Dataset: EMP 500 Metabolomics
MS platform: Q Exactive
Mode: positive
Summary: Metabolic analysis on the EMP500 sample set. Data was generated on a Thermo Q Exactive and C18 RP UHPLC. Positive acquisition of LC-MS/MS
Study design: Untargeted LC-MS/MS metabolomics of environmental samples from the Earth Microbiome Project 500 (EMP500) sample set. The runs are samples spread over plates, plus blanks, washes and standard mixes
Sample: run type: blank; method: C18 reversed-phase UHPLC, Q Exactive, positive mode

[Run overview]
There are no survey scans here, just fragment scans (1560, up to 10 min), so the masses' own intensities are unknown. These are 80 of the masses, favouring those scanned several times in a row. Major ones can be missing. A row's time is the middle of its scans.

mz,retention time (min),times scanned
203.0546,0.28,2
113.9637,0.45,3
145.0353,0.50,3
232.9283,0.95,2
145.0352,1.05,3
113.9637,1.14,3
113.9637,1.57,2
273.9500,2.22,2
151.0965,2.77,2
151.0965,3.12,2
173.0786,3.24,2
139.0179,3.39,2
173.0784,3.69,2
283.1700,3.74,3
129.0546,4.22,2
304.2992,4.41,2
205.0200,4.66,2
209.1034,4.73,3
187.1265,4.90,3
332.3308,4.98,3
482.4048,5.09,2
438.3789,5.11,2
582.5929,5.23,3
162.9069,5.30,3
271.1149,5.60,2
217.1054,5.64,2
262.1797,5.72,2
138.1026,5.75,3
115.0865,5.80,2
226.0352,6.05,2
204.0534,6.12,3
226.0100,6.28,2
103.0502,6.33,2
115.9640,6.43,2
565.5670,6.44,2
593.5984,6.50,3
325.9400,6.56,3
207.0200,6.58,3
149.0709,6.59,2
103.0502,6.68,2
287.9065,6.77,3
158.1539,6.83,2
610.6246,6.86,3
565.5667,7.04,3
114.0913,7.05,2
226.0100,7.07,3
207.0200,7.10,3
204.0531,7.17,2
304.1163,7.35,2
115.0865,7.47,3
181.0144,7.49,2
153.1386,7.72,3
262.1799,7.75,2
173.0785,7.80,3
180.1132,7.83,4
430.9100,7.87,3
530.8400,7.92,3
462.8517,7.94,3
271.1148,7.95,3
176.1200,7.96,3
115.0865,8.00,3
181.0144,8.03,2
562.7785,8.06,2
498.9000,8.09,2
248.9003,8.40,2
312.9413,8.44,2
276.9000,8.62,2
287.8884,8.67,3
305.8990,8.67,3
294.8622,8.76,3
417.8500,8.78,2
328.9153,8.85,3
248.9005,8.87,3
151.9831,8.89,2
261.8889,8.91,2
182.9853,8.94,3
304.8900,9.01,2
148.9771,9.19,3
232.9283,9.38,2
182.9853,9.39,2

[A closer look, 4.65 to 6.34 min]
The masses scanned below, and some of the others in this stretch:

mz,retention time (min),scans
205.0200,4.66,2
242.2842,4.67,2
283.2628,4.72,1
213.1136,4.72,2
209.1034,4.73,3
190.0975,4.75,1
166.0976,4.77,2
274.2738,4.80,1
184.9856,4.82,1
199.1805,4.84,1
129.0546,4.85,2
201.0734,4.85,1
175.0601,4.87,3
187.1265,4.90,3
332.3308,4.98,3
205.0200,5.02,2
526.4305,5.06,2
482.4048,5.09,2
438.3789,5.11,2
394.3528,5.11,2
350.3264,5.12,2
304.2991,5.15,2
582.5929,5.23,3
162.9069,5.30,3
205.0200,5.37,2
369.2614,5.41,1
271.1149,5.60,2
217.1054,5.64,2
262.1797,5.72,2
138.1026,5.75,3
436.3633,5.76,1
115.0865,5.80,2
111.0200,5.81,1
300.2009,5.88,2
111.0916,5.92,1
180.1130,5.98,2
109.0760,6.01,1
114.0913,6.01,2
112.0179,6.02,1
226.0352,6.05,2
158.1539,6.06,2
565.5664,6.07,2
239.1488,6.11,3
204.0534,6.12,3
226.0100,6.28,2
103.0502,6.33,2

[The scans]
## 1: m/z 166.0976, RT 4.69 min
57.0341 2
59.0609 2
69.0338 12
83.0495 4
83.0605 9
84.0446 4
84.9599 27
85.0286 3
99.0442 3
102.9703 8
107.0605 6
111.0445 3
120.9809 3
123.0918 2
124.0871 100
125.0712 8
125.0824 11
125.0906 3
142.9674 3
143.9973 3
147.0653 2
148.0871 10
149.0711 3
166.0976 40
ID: Likely formula C8H11N3O ([M+H]+, ion C8H12N3O+).
Peak formulas, by exact mass:
  166.0976 precursor
  148.0871 C8H10N3+ loss of H2O
  125.0712 C6H9N2O+ loss of C2H3N
  124.0871 C6H10N3+ loss of C2H2O
  107.0605 C6H7N2+ loss of C2H5NO
  83.0605 C4H7N2+ loss of C4H5NO
  83.0495 C5H7O+ loss of C3H5N3
  69.0338 C4H5O+ loss of C4H7N3

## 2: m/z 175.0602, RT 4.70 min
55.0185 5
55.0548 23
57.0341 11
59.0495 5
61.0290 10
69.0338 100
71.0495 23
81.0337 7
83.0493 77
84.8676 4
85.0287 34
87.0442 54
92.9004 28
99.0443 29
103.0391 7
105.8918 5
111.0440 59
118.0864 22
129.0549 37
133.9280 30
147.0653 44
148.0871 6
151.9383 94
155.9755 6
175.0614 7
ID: Likely formula C7H10O5 ([M+H]+, ion C7H11O5+).
Peak formulas, by exact mass:
  175.0614 precursor
  147.0653 C6H11O4+ loss of CO
  129.0549 C6H9O3+ loss of CH2O2
  111.0440 C6H7O2+ loss of CH2O2 + H2O
  103.0391 C4H7O3+ loss of C3H4O2
  99.0443 C5H7O2+ loss of C2H4O3
  87.0442 C4H7O2+ loss of C3H4O3
  85.0287 C4H5O2+ loss of C3H6O3
  83.0493 C5H7O+ loss of C2H4O4
  81.0337 C5H5O+ loss of C2H6O4
  71.0495 C4H7O+ loss of C3H4O4
  69.0338 C4H5O+ loss of C3H6O4
  61.0290 C2H5O2+ loss of C5H6O3
  59.0495 C3H7O+ loss of C4H4O4
  57.0341 C3H5O+ loss of C4H6O4
  55.0548 C4H7+ loss of C3H4O5
  55.0185 C3H3O+ loss of C4H8O4
Candidates, with the chance of each:
  O=COC1COC2C(O)COC12 as [M+H]+: 0.41
  [2-(3,4-dihydroxyoxolan-2-yl)-2-hydroxyethyl] formate, O=COCC(O)C1OCC(O)C1O as [M+H-H2O]+: 0.06
  3,5,10,11-tetraoxatricyclo[6.2.1.02,6]undecan-7-ol, OC1C2COC(O2)C2OCOC12 as [M+H]+: 0.06
  none of these: 0.47

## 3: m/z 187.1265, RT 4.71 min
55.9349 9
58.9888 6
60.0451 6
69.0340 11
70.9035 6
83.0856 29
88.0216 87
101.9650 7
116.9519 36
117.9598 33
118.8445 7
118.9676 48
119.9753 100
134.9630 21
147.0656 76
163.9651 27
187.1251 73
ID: Reads as inorganic or metal-containing ion. A better scan would help confirm this.

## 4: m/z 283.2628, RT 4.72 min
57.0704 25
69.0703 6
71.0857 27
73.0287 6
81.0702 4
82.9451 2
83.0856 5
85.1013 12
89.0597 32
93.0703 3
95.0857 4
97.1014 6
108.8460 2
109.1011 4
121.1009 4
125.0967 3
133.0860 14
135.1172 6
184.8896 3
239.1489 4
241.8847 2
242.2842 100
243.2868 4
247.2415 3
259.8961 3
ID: Best ion formula, uncertain: C18H35O2+. Much of the strong signal is not assigned to this ion.

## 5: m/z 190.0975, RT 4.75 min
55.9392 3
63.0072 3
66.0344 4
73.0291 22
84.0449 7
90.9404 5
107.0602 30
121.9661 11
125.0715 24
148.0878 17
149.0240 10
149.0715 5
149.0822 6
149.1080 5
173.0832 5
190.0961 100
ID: Precursor loses C2H2O to 148.0878. Small ions: 125.0715 C6H9N2O+, 107.0602 C6H7N2+, 84.0449 C4H6NO+, 66.0344 C4H4N+.

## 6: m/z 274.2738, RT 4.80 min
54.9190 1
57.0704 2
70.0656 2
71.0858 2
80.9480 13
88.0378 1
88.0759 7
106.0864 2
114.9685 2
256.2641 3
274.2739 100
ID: Ion formula C16H36NO2+; adduct and structure open. Class: Fatty Acyls.
Peak formulas, by exact mass:
  274.2739 precursor
  256.2641 C16H34NO+ loss of H2O
  71.0858 C5H11+
  57.0704 C4H9+

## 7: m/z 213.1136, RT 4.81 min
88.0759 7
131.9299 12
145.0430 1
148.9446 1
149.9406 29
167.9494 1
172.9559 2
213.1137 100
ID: Reads as inorganic or metal-containing ion.

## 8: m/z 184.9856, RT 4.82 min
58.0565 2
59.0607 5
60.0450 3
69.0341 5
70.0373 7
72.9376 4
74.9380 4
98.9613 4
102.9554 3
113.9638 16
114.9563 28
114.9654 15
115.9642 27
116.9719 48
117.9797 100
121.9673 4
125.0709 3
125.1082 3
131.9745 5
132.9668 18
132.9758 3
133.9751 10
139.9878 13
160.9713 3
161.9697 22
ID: Reads as inorganic or metal-containing ion.

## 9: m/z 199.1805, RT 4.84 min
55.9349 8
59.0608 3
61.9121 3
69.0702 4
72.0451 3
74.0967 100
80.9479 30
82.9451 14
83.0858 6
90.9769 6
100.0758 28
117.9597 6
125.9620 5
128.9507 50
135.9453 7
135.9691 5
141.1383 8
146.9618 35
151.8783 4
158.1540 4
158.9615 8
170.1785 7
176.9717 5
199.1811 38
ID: Best ion formula, uncertain: C11H23N2O+.

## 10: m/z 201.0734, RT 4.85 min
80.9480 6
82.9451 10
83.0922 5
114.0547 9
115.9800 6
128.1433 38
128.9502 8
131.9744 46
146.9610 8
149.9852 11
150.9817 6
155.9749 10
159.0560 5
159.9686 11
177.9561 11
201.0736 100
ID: Reads as inorganic or metal-containing ion.

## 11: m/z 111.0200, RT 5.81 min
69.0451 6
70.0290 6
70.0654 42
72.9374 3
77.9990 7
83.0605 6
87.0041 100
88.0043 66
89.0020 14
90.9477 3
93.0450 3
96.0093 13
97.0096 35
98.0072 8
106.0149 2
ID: Not annotated.

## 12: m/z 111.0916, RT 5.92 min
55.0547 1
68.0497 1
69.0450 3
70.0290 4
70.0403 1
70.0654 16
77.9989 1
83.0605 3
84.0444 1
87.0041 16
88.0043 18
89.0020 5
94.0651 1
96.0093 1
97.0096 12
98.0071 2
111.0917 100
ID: Best ion formula, uncertain: C6H11N2+. The call may need more than this one scan.

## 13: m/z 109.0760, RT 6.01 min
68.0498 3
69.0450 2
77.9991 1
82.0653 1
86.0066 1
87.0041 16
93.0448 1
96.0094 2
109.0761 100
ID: Likely formula C6H8N2 ([M+H]+, ion C6H9N2+).

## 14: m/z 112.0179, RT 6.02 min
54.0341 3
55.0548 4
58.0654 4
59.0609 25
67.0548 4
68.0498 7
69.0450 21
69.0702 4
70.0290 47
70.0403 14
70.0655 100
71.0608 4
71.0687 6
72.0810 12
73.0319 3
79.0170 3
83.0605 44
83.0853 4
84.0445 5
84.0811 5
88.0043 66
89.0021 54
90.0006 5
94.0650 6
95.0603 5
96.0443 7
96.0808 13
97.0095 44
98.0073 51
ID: Unknown.

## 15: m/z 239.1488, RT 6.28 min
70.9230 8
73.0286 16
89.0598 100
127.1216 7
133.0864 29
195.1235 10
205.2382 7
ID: Likely pentaethylene glycol, OCCOCCOCCOCCOCCO (C10H22O6, [M+H]+). Class: Organooxygen compounds.
Peak formulas, by exact mass:
  195.1235 C8H19O5+ loss of C2H4O
  133.0864 C6H13O3+ loss of C4H10O3
  89.0598 C4H9O2+ loss of C6H14O4
  73.0286 C3H5O2+
Candidates for C10H22O6 [M+H]+, with the chance of each:
  pentaethylene glycol, OCCOCCOCCOCCOCCO: 0.86
  none of these: 0.14

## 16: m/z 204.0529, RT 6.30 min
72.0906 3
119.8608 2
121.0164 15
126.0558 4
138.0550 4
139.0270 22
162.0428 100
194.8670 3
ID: Likely formula C8H11N3O ([M+K]+, ion C8H11KN3O+). This ion alone may not settle the call.
Peak formulas, by exact mass:
  162.0428 C6H9KN3+ loss of C2H2O
  139.0270 C4H8KN2O+ loss of C4H3N
  121.0164 C4H6KN2+ loss of C4H5NO

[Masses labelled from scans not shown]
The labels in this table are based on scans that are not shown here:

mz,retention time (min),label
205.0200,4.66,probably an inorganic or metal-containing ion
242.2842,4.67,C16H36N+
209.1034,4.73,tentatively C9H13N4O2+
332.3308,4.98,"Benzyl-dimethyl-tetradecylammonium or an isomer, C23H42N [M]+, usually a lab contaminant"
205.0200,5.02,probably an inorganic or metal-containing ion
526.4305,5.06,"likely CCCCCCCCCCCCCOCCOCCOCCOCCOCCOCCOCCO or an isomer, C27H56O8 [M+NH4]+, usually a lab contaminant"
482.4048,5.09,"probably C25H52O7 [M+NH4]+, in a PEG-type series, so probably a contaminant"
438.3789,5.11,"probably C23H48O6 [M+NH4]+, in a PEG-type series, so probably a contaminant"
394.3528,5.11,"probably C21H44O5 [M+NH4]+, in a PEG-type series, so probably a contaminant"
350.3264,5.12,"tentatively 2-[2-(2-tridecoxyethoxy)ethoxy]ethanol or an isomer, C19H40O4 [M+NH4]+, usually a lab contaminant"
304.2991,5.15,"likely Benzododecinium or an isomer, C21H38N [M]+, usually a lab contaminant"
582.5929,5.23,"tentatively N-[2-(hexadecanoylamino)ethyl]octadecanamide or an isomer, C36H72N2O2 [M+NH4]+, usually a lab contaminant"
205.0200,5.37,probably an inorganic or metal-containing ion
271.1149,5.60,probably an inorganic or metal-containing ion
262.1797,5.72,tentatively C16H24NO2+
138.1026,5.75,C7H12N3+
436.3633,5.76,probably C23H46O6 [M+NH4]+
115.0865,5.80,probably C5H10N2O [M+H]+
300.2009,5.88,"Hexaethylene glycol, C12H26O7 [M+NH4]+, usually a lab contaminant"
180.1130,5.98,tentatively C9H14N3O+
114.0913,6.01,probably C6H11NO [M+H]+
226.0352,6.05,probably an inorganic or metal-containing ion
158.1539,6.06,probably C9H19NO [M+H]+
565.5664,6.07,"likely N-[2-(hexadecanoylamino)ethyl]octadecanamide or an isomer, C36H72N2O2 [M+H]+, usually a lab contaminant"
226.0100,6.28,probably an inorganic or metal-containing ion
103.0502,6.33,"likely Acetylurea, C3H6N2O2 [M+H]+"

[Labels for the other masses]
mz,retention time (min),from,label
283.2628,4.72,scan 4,tentatively C18H35O2+ (the spectrum may be mixed)
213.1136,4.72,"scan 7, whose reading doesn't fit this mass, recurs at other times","unknown (perhaps background, or a peak's tail)"
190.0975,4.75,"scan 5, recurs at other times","unknown (perhaps background, or a peak's tail)"
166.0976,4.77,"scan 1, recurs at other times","probably C8H11N3O [M+H]+ (perhaps background, or a peak's tail)"
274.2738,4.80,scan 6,C16H36NO2+
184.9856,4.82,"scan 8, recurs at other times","probably an inorganic or metal-containing ion (perhaps background, or a peak's tail)"
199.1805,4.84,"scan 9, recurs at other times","tentatively C11H23N2O+ (perhaps background, or a peak's tail)"
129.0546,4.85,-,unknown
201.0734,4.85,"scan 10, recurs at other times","probably an inorganic or metal-containing ion (perhaps background, or a peak's tail)"
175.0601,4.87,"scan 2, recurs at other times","probably C7H10O5 [M+H]+ (perhaps background, or a peak's tail)"
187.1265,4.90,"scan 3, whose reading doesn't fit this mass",unknown
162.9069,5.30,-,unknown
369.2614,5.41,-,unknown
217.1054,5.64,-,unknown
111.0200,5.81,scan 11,unknown
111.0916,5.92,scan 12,tentatively C6H11N2+
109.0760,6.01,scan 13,probably C6H8N2 [M+H]+
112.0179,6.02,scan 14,unknown
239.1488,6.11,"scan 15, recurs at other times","likely pentaethylene glycol, C10H22O6 [M+H]+, usually a lab contaminant (perhaps background, or a peak's tail)"
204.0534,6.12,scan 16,probably C8H11N3O [M+K]+